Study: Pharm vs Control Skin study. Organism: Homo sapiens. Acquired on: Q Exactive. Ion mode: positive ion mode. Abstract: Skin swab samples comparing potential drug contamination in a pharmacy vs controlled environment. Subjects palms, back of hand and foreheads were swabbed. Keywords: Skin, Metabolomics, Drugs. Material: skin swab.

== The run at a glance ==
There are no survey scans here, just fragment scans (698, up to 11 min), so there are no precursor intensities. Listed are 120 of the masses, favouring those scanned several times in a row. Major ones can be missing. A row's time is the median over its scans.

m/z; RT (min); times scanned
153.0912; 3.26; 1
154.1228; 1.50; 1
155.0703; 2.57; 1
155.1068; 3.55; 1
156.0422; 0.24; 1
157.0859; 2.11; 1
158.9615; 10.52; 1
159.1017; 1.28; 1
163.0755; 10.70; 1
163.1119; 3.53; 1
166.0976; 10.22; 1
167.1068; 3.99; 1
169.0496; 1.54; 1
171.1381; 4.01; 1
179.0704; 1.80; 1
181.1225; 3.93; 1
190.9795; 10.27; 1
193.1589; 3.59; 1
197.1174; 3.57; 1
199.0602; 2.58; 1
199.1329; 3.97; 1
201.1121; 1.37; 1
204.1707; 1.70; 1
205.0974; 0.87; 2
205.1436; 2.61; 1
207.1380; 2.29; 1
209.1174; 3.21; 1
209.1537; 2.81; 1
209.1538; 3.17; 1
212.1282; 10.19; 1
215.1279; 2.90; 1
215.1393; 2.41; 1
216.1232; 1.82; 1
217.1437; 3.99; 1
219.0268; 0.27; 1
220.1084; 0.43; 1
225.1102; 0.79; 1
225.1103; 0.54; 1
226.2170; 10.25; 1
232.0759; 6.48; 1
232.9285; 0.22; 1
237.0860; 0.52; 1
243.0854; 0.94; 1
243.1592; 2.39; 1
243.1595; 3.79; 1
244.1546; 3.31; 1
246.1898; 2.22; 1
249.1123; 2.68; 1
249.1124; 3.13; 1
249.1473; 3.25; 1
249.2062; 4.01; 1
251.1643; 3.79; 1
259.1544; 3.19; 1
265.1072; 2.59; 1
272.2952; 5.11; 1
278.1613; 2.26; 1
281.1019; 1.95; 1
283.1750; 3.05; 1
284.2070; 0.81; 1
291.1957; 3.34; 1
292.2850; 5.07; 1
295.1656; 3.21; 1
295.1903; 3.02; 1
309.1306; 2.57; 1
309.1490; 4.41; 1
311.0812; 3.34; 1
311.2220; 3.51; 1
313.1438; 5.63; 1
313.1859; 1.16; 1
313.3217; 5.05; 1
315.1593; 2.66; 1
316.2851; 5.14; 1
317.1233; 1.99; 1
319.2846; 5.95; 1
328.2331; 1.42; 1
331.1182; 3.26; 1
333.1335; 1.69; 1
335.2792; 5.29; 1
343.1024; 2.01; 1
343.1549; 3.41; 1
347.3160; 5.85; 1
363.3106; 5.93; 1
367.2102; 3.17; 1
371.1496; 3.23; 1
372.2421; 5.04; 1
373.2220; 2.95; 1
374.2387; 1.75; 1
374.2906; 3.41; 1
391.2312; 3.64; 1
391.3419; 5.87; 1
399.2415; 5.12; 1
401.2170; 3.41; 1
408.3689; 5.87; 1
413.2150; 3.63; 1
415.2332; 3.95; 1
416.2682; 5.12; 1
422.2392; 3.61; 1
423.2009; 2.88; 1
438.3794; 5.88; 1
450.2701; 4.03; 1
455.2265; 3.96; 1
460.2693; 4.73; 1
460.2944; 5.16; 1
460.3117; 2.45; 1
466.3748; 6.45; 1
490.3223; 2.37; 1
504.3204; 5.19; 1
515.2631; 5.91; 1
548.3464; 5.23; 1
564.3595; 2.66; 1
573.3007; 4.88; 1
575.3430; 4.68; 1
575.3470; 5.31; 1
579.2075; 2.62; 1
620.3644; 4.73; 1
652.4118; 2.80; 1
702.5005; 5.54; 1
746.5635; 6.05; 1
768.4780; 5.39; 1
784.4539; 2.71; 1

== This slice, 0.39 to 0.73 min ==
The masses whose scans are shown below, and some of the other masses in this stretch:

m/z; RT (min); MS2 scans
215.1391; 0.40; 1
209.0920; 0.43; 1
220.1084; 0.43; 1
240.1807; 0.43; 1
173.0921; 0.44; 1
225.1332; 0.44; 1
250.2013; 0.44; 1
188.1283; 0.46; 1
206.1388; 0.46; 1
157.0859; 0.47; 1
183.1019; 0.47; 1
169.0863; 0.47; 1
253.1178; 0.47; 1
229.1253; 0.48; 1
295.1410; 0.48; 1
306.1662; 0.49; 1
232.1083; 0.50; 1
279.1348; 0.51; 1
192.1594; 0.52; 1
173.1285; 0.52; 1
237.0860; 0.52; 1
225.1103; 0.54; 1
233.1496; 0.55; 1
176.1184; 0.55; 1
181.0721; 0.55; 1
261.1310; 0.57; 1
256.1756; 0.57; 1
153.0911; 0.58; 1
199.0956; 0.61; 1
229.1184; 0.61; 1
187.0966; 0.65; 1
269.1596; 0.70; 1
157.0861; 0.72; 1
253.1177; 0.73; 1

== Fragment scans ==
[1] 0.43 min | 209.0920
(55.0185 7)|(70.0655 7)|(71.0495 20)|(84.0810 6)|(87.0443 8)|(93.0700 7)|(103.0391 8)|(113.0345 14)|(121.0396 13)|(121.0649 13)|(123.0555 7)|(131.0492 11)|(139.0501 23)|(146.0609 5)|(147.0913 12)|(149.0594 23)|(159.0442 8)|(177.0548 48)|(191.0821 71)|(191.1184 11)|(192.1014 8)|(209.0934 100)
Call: Ion formula C10H13N2O3+; adduct and structure open. (p = 1.00).
Peak assignments: m/z 55.0185 C3H3O+ | m/z 70.0655 C4H8N+ | m/z 71.0495 C4H7O+ | m/z 84.0810 C5H10N+ | m/z 87.0443 C4H7O2+ | m/z 93.0700 C7H9+ | m/z 103.0391 C4H7O3+ | m/z 113.0345 C4H5N2O2+ loss of C6H8O | m/z 121.0396 C6H5N2O+ loss of C4H8O2 | m/z 121.0649 C8H9O+ loss of C2H4N2O2 | m/z 123.0555 C6H7N2O+ loss of C4H6O2 | m/z 131.0492 C9H7O+ loss of CH6N2O2 | m/z 139.0501 C6H7N2O2+ loss of C4H6O | m/z 146.0609 C9H8NO+ loss of CH5NO2 | m/z 147.0913 C9H11N2+ loss of CH2O3 | m/z 149.0594 C9H9O2+ loss of CH4N2O | m/z 191.0821 C10H11N2O2+ loss of H2O | m/z 209.0934 precursor

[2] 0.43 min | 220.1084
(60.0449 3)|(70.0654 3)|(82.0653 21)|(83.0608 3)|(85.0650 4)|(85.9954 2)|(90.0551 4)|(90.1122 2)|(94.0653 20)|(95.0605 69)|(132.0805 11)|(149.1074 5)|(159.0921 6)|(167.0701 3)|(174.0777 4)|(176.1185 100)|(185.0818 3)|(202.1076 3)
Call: Likely formula C11H13N3O2 ([M+H]+, ion C11H14N3O2+). (p = 0.73).
Peak assignments: m/z 82.0653 C5H8N+ | m/z 94.0653 C6H8N+ | m/z 95.0605 C5H7N2+ | m/z 132.0805 C9H10N+ loss of C2H4N2O2 | m/z 149.1074 C9H13N2+ loss of C2HNO2 | m/z 159.0921 C10H11N2+ loss of CH3NO2 | m/z 176.1185 C10H14N3+ loss of CO2

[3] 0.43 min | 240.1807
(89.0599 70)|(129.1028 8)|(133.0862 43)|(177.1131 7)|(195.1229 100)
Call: [M+NH4]+ of C10H22O5, probably 3,6,9,12-Tetraoxatetradecan-1-ol, CCOCCOCCOCCOCCO. (p = 0.72). Class: Organooxygen compounds.
Peak assignments: m/z 89.0599 C4H9O2+ | m/z 177.1131 C8H17O4+ | m/z 195.1229 C8H19O5+ loss of C2H7N
Candidates for C10H22O5 [M+NH4]+, with the chance of each: 3,6,9,12-Tetraoxatetradecan-1-ol, CCOCCOCCOCCOCCO, p=0.72 | none of these, p=0.28

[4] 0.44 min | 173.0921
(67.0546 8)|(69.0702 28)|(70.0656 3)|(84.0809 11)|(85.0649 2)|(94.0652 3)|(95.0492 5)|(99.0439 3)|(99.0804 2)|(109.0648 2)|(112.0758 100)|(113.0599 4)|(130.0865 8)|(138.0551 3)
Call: Likely formula C7H12N2O3 ([M+H]+, ion C7H13N2O3+). (p = 0.73).
Peak assignments: m/z 67.0546 C5H7+ | m/z 69.0702 C5H9+ | m/z 84.0809 C5H10N+ loss of C2H3NO3 | m/z 95.0492 C6H7O+ loss of CH6N2O2 | m/z 112.0758 C6H10NO+ loss of CH3NO2 | m/z 113.0599 C6H9O2+ loss of CH4N2O | m/z 130.0865 C6H12NO2+ loss of HNCO

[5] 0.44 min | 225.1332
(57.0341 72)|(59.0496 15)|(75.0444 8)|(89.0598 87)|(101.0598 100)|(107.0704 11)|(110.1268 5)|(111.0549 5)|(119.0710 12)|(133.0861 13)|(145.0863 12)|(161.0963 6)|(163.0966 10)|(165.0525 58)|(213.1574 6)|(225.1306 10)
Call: Likely formula C9H20O6 ([M+H]+, ion C9H21O6+). (p = 0.99).
Peak assignments: m/z 57.0341 C3H5O+ | m/z 59.0496 C3H7O+ | m/z 75.0444 C3H7O2+ | m/z 89.0598 C4H9O2+ | m/z 101.0598 C5H9O2+ | m/z 107.0704 C4H11O3+ | m/z 119.0710 C5H11O3+ | m/z 133.0861 C6H13O3+ loss of C3H8O3 | m/z 145.0863 C7H13O3+ | m/z 163.0966 C7H15O4+ loss of C2H6O2
Candidates for C9H20O6 [M+H]+, with the chance of each: 3-[2-[2-(2-hydroxyethoxy)ethoxy]ethoxy]propane-1,2-diol, OCCOCCOCCOCC(O)CO, p=0.10 | OCCOCCOCC(O)COCCO, p=0.10 | 2-[2,3-bis(2-hydroxyethoxy)propoxy]ethanol, OCCOCC(COCCO)OCCO, p=0.04 | none of these, p=0.76

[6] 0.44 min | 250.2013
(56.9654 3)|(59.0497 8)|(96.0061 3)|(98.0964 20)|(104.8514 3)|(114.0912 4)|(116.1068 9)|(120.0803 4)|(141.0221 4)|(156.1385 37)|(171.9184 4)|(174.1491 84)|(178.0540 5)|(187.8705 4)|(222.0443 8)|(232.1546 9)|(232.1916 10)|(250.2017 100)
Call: Likely formula C12H27NO4 ([M+H]+, ion C12H28NO4+). (p = 0.96).
Peak assignments: m/z 59.0497 C3H7O+ | m/z 98.0964 C6H12N+ | m/z 114.0912 C6H12NO+ | m/z 116.1068 C6H14NO+ | m/z 120.0803 C8H10N+ | m/z 156.1385 C9H18NO+ | m/z 174.1491 C9H20NO2+ loss of C3H8O2 | m/z 232.1916 C12H26NO3+ loss of H2O | m/z 250.2017 precursor

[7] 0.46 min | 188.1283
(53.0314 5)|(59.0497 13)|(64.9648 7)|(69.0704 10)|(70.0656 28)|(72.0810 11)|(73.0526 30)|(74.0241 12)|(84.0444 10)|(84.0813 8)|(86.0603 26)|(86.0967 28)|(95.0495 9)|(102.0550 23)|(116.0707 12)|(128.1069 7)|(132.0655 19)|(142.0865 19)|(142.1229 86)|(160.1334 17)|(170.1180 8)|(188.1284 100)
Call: Ion formula C9H18NO3+; adduct and structure open. (p = 0.99).
Peak assignments: m/z 59.0497 C3H7O+ | m/z 69.0704 C5H9+ | m/z 70.0656 C4H8N+ | m/z 72.0810 C4H10N+ | m/z 74.0241 C2H4NO2+ | m/z 84.0444 C4H6NO+ | m/z 84.0813 C5H10N+ | m/z 86.0603 C4H8NO+ | m/z 86.0967 C5H12N+ | m/z 95.0495 C6H7O+ | m/z 102.0550 C4H8NO2+ loss of C5H10O | m/z 116.0707 C5H10NO2+ loss of C4H8O | m/z 128.1069 C7H14NO+ loss of C2H4O2 | m/z 132.0655 C5H10NO3+ loss of C4H8 | m/z 142.0865 C7H12NO2+ loss of C2H6O | m/z 142.1229 C8H16NO+ loss of CH2O2 | m/z 160.1334 C8H18NO2+ loss of CO | m/z 170.1180 C9H16NO2+ loss of H2O | m/z 188.1284 precursor

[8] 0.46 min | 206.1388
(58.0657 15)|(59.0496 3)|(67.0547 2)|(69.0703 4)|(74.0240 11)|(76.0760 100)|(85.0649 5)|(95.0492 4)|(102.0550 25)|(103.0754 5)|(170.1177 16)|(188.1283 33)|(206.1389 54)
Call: [M+H]+, C9H19NO4, CC(C)(CO)C(O)C(=O)NCCCO, Dexpanthenol [level 2].
Peak assignments: m/z 58.0657 C3H8N+ | m/z 59.0496 C3H7O+ | m/z 67.0547 C5H7+ | m/z 69.0703 C5H9+ | m/z 74.0240 C2H4NO2+ | m/z 76.0760 C3H10NO+ | m/z 85.0649 C5H9O+ | m/z 95.0492 C6H7O+ | m/z 102.0550 C4H8NO2+ | m/z 103.0754 C5H11O2+ | m/z 170.1177 C9H16NO2+ loss of 2 H2O | m/z 188.1283 C9H18NO3+ loss of H2O | m/z 206.1389 precursor

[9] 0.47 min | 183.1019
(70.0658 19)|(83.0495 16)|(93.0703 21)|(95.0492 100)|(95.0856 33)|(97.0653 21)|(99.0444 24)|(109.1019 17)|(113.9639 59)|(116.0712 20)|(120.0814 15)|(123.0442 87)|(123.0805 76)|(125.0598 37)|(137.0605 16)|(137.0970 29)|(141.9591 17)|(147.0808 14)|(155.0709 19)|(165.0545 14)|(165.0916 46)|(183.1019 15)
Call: Formula C10H14O3 ([M+H]+), rings plus double bonds: 4. No structure assigned.
Peak assignments: m/z 83.0495 C5H7O+ | m/z 93.0703 C7H9+ loss of C3H6O3 | m/z 95.0492 C6H7O+ loss of C4H8O2 | m/z 95.0856 C7H11+ loss of C3H4O3 | m/z 97.0653 C6H9O+ loss of C4H6O2 | m/z 99.0444 C5H7O2+ loss of C5H8O | m/z 109.1019 C8H13+ loss of C2H2O3 | m/z 123.0442 C7H7O2+ loss of C3H8O | m/z 123.0805 C8H11O+ loss of C2H4O2 | m/z 125.0598 C7H9O2+ loss of C3H6O | m/z 137.0605 C8H9O2+ loss of C2H6O | m/z 137.0970 C9H13O+ loss of CH2O2 | m/z 147.0808 C10H11O+ loss of 2 H2O | m/z 155.0709 C8H11O3+ loss of C2H4 | m/z 165.0916 C10H13O2+ loss of H2O | m/z 183.1019 precursor

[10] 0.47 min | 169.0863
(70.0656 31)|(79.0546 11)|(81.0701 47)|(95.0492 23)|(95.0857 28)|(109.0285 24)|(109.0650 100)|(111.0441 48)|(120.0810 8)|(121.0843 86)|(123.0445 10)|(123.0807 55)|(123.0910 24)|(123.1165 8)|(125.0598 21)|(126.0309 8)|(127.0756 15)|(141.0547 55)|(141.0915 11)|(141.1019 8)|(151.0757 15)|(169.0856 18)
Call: Precursor loses C2H4 to 141.0547, CH2O2 to 123.0807, C2H4O2 to 109.0650, C2H2O3 to 95.0857. Fragments with one fitting formula: 151.0757 C9H11O2+, 141.0915 C8H13O2+, 141.0547 C7H9O3+, 127.0756 C7H11O2+, 125.0598 C7H9O2+, 123.0807 C8H11O+, 123.0445 C7H7O2+, 120.0810 C8H10N+, 111.0441 C6H7O2+, 109.0650 C7H9O+, 109.0285 C6H5O2+, 95.0857 C7H11+, 95.0492 C6H7O+, 81.0701 C6H9+, 79.0546 C6H7+.

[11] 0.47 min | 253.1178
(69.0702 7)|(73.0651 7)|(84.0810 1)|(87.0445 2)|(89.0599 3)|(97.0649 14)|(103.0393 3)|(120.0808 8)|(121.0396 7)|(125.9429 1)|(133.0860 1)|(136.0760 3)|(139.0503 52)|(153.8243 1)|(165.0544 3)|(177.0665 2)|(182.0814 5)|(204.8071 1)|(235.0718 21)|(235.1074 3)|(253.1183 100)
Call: Likely formula C12H16N2O4 ([M+H]+, ion C12H17N2O4+). (p = 0.93).
Peak assignments: m/z 69.0702 C5H9+ | m/z 73.0651 C4H9O+ | m/z 89.0599 C4H9O2+ | m/z 97.0649 C6H9O+ | m/z 103.0393 C4H7O3+ | m/z 120.0808 C8H10N+ | m/z 121.0396 C6H5N2O+ | m/z 136.0760 C8H10NO+ | m/z 139.0503 C6H7N2O2+ | m/z 165.0544 C9H9O3+ loss of C3H8N2O | m/z 182.0814 C9H12NO3+ loss of C3H5NO | m/z 235.1074 C12H15N2O3+ loss of H2O | m/z 253.1183 precursor

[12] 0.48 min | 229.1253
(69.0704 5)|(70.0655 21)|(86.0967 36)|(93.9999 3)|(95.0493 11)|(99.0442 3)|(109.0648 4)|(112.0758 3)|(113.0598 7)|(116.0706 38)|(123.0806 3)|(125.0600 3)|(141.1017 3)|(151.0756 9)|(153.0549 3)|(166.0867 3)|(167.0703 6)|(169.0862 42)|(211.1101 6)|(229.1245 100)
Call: Fragments with one fitting formula: 125.0600 C7H9O2+, 123.0806 C8H11O+, 116.0706 C5H10NO2+, 113.0598 C6H9O2+, 109.0648 C7H9O+, 99.0442 C5H7O2+, 95.0493 C6H7O+, 69.0704 C5H9+.

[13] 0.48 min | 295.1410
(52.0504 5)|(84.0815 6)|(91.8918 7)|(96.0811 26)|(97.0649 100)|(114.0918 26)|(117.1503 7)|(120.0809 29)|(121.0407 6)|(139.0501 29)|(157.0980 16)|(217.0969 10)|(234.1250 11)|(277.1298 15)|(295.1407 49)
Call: Ion formula probably C13H19N4O4+. (p = 0.73).
Peak assignments: m/z 84.0815 C5H10N+ | m/z 96.0811 C6H10N+ | m/z 97.0649 C6H9O+ | m/z 114.0918 C6H12NO+ | m/z 120.0809 C8H10N+ | m/z 121.0407 C6H5N2O+ | m/z 139.0501 C6H7N2O2+ | m/z 157.0980 C7H13N2O2+ | m/z 217.0969 C12H13N2O2+ loss of CH6N2O2 | m/z 277.1298 C13H17N4O3+ loss of H2O | m/z 295.1407 precursor

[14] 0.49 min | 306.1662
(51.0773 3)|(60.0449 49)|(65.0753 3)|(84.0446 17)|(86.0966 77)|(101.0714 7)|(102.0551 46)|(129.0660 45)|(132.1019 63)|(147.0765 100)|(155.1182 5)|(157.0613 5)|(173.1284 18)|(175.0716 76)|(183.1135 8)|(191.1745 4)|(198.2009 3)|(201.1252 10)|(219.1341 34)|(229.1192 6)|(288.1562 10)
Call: Likely formula C12H23N3O6 ([M+H]+, ion C12H24N3O6+). (p = 1.00).
Peak assignments: m/z 60.0449 C2H6NO+ | m/z 84.0446 C4H6NO+ | m/z 86.0966 C5H12N+ | m/z 101.0714 C4H9N2O+ | m/z 102.0551 C4H8NO2+ | m/z 129.0660 C5H9N2O2+ | m/z 132.1019 C6H14NO2+ | m/z 147.0765 C5H11N2O3+ | m/z 155.1182 C8H15N2O+ | m/z 157.0613 C6H9N2O3+ | m/z 173.1284 C8H17N2O2+ | m/z 175.0716 C6H11N2O4+ | m/z 183.1135 C9H15N2O2+ | m/z 219.1341 C9H19N2O4+ loss of C3H5NO2 | m/z 229.1192 C10H17N2O4+ loss of C2H7NO2 | m/z 288.1562 C12H22N3O5+ loss of H2O
Candidates for C12H23N3O6 [M+H]+, with the chance of each: Ser-Ser-Leu, CC(C)CC(NC(=O)C(CO)NC(=O)C(N)CO)C(=O)O, p=0.49 | Ser-Ser-Ile, CCC(C)C(NC(=O)C(CO)NC(=O)C(N)CO)C(=O)O, p=0.10 | none of these, p=0.41

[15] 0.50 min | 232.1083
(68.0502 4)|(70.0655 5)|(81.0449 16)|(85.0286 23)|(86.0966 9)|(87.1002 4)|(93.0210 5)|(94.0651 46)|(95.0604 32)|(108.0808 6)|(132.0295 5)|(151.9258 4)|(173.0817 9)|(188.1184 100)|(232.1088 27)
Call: Ion formula C12H14N3O2+; adduct and structure open. (p = 0.98).
Peak assignments: m/z 68.0502 C4H6N+ | m/z 70.0655 C4H8N+ | m/z 81.0449 C4H5N2+ | m/z 85.0286 C4H5O2+ | m/z 94.0651 C6H8N+ | m/z 95.0604 C5H7N2+ | m/z 108.0808 C7H10N+ | m/z 188.1184 C11H14N3+ loss of CO2 | m/z 232.1088 precursor

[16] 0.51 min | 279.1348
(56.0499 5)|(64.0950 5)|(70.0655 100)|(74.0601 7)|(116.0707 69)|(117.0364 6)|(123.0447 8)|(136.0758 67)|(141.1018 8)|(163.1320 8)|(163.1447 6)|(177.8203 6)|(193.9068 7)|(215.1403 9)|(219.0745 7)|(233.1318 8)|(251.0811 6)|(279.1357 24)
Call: Likely formula C14H18N2O4 ([M+H]+, ion C14H19N2O4+). (p = 0.96).
Peak assignments: m/z 56.0499 C3H6N+ | m/z 70.0655 C4H8N+ | m/z 74.0601 C3H8NO+ | m/z 116.0707 C5H10NO2+ | m/z 123.0447 C7H7O2+ | m/z 136.0758 C8H10NO+ | m/z 141.1018 C7H13N2O+ | m/z 279.1357 precursor

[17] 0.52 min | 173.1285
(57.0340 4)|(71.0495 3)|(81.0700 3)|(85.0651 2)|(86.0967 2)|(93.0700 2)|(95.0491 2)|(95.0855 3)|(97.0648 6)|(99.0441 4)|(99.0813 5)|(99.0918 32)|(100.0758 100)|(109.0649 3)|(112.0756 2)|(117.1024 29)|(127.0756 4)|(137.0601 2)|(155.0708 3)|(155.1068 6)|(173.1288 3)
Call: Ion formula C8H17N2O2+; adduct and structure open. (p = 1.00). Class: Carboxylic acids and derivatives.
Peak assignments: m/z 97.0648 C6H9O+ loss of C2H8N2O | m/z 99.0441 C5H7O2+ loss of C3H10N2 | m/z 99.0813 C6H11O+ loss of C2H6N2O | m/z 99.0918 C5H11N2+ loss of C3H6O2 | m/z 100.0758 C5H10NO+ loss of C3H7NO | m/z 117.1024 C5H13N2O+ loss of C3H4O | m/z 173.1288 precursor

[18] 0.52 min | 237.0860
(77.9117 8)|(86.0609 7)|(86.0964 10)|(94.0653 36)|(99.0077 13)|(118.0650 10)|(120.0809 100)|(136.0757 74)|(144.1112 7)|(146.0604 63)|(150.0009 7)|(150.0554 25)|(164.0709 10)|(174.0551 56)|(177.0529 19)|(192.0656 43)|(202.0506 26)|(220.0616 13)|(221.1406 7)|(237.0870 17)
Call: [M+H]+ of C11H12N2O4, probably Formylkynurenine, NC(CC(=O)c1ccccc1NC=O)C(=O)O. (p = 0.79).
Peak assignments: m/z 86.0609 C4H8NO+ | m/z 94.0653 C6H8N+ | m/z 99.0077 C4H3O3+ | m/z 118.0650 C8H8N+ | m/z 120.0809 C8H10N+ | m/z 136.0757 C8H10NO+ | m/z 146.0604 C9H8NO+ loss of C2H5NO3 | m/z 150.0554 C8H8NO2+ loss of C3H5NO2 | m/z 164.0709 C9H10NO2+ loss of C2H3NO2 | m/z 174.0551 C10H8NO2+ loss of CH5NO2 | m/z 192.0656 C10H10NO3+ loss of CH3NO | m/z 202.0506 C11H8NO3+ loss of H2O + NH3 | m/z 220.0616 C11H10NO4+ loss of NH3 | m/z 237.0870 precursor
Candidates for C11H12N2O4 [M+H]+, with the chance of each: Formylkynurenine, NC(CC(=O)c1ccccc1NC=O)C(=O)O, p=0.79 | 4-(2-aminophenyl)-2-formamido-4-oxobutanoic acid, Nc1ccccc1C(=O)CC(NC=O)C(=O)O, p=0.05 | none of these, p=0.16

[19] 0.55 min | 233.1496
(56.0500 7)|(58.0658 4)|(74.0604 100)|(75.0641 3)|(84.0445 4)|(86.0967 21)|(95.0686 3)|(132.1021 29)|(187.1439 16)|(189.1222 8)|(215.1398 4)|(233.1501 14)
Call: Likely formula C10H20N2O4 ([M+H]+, ion C10H21N2O4+). (p = 0.99). Class: Carboxylic acids and derivatives.
Peak assignments: m/z 56.0500 C3H6N+ | m/z 58.0658 C3H8N+ | m/z 74.0604 C3H8NO+ | m/z 84.0445 C4H6NO+ | m/z 86.0967 C5H12N+ | m/z 132.1021 C6H14NO2+ | m/z 187.1439 C9H19N2O2+ loss of CH2O2 | m/z 215.1398 C10H19N2O3+ loss of H2O | m/z 233.1501 precursor

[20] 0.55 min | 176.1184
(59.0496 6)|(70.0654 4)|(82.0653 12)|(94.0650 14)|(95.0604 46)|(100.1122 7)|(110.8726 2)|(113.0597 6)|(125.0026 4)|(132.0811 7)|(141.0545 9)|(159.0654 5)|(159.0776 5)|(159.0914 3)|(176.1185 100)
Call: Likely formula C10H13N3 ([M+H]+, ion C10H14N3+). (p = 0.82).
Peak assignments: m/z 70.0654 C4H8N+ | m/z 82.0653 C5H8N+ loss of C5H6N2 | m/z 94.0650 C6H8N+ loss of C4H6N2 | m/z 95.0604 C5H7N2+ loss of C5H7N | m/z 132.0811 C9H10N+ loss of CH4N2 | m/z 159.0914 C10H11N2+ loss of NH3 | m/z 176.1185 precursor

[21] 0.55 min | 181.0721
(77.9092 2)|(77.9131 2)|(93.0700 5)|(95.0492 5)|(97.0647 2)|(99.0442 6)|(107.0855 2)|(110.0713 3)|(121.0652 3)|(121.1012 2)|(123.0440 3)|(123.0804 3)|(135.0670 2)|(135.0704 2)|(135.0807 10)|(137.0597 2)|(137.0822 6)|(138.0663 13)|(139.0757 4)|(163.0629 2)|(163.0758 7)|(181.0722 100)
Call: Likely formula C7H8N4O2 ([M+H]+, ion C7H9N4O2+).

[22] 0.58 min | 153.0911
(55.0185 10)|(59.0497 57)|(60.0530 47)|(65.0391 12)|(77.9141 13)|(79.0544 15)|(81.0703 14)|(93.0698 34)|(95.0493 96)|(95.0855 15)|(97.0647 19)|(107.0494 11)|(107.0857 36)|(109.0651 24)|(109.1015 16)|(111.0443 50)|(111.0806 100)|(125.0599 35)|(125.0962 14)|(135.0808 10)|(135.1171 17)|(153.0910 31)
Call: Ion formula C9H13O2+; adduct and structure open. (p = 1.00).
Peak assignments: m/z 55.0185 C3H3O+ loss of C6H10O | m/z 59.0497 C3H7O+ loss of C6H6O | m/z 65.0391 C5H5+ loss of C4H8O2 | m/z 79.0544 C6H7+ loss of C3H6O2 | m/z 81.0703 C6H9+ loss of C3H4O2 | m/z 93.0698 C7H9+ loss of C2H4O2 | m/z 95.0493 C6H7O+ loss of C3H6O | m/z 95.0855 C7H11+ loss of C2H2O2 | m/z 97.0647 C6H9O+ loss of C3H4O | m/z 107.0494 C7H7O+ loss of C2H6O | m/z 107.0857 C8H11+ loss of CH2O2 | m/z 109.0651 C7H9O+ loss of C2H4O | m/z 109.1015 C8H13+ loss of CO2 | m/z 111.0443 C6H7O2+ loss of C3H6 | m/z 111.0806 C7H11O+ loss of C2H2O | m/z 125.0599 C7H9O2+ loss of C2H4 | m/z 125.0962 C8H13O+ loss of CO | m/z 135.0808 C9H11O+ loss of H2O | m/z 153.0910 precursor

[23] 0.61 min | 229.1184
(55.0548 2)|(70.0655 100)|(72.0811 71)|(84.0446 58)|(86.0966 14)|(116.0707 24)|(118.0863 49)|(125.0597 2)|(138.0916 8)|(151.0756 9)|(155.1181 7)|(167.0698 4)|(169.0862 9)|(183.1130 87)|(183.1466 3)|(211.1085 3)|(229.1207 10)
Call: Likely formula C10H16N2O4 ([M+H]+, ion C10H17N2O4+). (p = 0.96).
Peak assignments: m/z 70.0655 C4H8N+ | m/z 72.0811 C4H10N+ | m/z 84.0446 C4H6NO+ | m/z 86.0966 C5H12N+ | m/z 116.0707 C5H10NO2+ | m/z 118.0863 C5H12NO2+ | m/z 138.0916 C8H12NO+ loss of C2H5NO3 | m/z 151.0756 C9H11O2+ loss of CH6N2O2 | m/z 155.1181 C8H15N2O+ loss of C2H2O3 | m/z 169.0862 C9H13O3+ loss of CH4N2O | m/z 183.1130 C9H15N2O2+ loss of CH2O2 | m/z 229.1207 precursor

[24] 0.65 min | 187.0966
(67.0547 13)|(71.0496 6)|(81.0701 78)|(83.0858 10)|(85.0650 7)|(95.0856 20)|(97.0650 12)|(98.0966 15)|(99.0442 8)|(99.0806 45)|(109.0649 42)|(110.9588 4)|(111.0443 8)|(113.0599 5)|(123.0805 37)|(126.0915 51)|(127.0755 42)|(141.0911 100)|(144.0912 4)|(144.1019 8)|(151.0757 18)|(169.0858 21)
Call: Likely formula C9H14O4 ([M+H]+, ion C9H15O4+). (p = 0.93).
Peak assignments: m/z 67.0547 C5H7+ | m/z 71.0496 C4H7O+ | m/z 81.0701 C6H9+ | m/z 83.0858 C6H11+ | m/z 85.0650 C5H9O+ | m/z 95.0856 C7H11+ loss of C2H4O4 | m/z 97.0650 C6H9O+ loss of C3H6O3 | m/z 99.0442 C5H7O2+ loss of C4H8O2 | m/z 99.0806 C6H11O+ loss of C3H4O3 | m/z 109.0649 C7H9O+ loss of C2H6O3 | m/z 111.0443 C6H7O2+ loss of C3H8O2 | m/z 113.0599 C6H9O2+ loss of C3H6O2 | m/z 123.0805 C8H11O+ loss of CH2O2 + H2O | m/z 127.0755 C7H11O2+ loss of C2H4O2 | m/z 141.0911 C8H13O2+ loss of CH2O2 | m/z 151.0757 C9H11O2+ loss of 2 H2O | m/z 169.0858 C9H13O3+ loss of H2O

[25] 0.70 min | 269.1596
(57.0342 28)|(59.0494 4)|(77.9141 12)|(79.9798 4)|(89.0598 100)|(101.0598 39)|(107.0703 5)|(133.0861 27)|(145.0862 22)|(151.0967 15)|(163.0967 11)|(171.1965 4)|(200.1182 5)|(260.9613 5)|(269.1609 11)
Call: Likely formula C11H24O7 ([M+H]+, ion C11H25O7+). (p = 0.96).
Peak assignments: m/z 57.0342 C3H5O+ | m/z 59.0494 C3H7O+ | m/z 89.0598 C4H9O2+ | m/z 101.0598 C5H9O2+ | m/z 107.0703 C4H11O3+ | m/z 133.0861 C6H13O3+ | m/z 145.0862 C7H13O3+ | m/z 151.0967 C6H15O4+ | m/z 163.0967 C7H15O4+ | m/z 269.1609 precursor
Candidates for C11H24O7 [M+H]+, with the chance of each: 1,3-bis[2-(2-hydroxyethoxy)ethoxy]propan-2-ol, OCCOCCOCC(O)COCCOCCO, p=0.15 | OCCOCCOCCOCC(O)COCCO (in silico), p=0.08 | OCCOCCOCCOCCOCC(O)CO, p=0.08 | 2-[2-[1,3-bis(2-hydroxyethoxy)propan-2-yloxy]ethoxy]ethanol, OCCOCCOC(COCCO)COCCO, p=0.04 | none of these, p=0.65

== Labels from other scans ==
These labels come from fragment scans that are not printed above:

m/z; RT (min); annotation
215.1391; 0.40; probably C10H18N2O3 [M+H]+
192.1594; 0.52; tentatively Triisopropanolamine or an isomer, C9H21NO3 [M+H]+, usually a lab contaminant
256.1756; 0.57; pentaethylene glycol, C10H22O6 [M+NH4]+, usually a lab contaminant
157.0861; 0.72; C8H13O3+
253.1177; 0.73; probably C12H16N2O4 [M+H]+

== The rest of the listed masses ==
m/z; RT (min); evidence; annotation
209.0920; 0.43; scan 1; C10H13N2O3+
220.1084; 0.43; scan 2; probably C11H13N3O2 [M+H]+
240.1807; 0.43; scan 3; likely 3,6,9,12-Tetraoxatetradecan-1-ol, C10H22O5 [M+NH4]+, usually a lab contaminant
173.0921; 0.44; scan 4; probably C7H12N2O3 [M+H]+
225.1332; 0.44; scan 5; probably C9H20O6 [M+H]+
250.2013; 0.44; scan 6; probably C12H27NO4 [M+H]+
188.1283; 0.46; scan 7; C9H18NO3+
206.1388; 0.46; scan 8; putatively Dexpanthenol, C9H19NO4 [M+H]+
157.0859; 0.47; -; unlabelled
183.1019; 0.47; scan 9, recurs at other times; probably C10H14O3 [M+H]+ (perhaps background, or a peak's tail)
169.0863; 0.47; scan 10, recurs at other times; unlabelled (perhaps background, or a peak's tail)
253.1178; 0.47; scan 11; probably C12H16N2O4 [M+H]+
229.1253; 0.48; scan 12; unlabelled
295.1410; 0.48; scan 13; tentatively C13H19N4O4+
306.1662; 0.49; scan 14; probably C12H23N3O6 [M+H]+
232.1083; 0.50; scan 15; C12H14N3O2+
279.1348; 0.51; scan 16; probably C14H18N2O4 [M+H]+
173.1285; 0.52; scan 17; C8H17N2O2+
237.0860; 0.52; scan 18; likely Formylkynurenine, C11H12N2O4 [M+H]+
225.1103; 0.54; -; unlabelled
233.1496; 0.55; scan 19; probably C10H20N2O4 [M+H]+
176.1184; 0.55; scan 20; probably C10H13N3 [M+H]+
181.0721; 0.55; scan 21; probably C7H8N4O2 [M+H]+
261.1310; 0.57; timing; probably [M+Na]+ of the molecule that gives 256.1756 (pentaethylene glycol), usually a lab contaminant
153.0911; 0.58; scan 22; C9H13O2+
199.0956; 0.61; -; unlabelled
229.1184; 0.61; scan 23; probably C10H16N2O4 [M+H]+
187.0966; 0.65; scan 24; probably C9H14O4 [M+H]+
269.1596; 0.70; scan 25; probably C11H24O7 [M+H]+

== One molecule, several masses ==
- At 0.57 min, 2 masses probably come from one molecule, pentaethylene glycol (C10H22O6), usually a lab contaminant: 256.1756 [M+NH4]+ and 261.1310 [M+Na]+.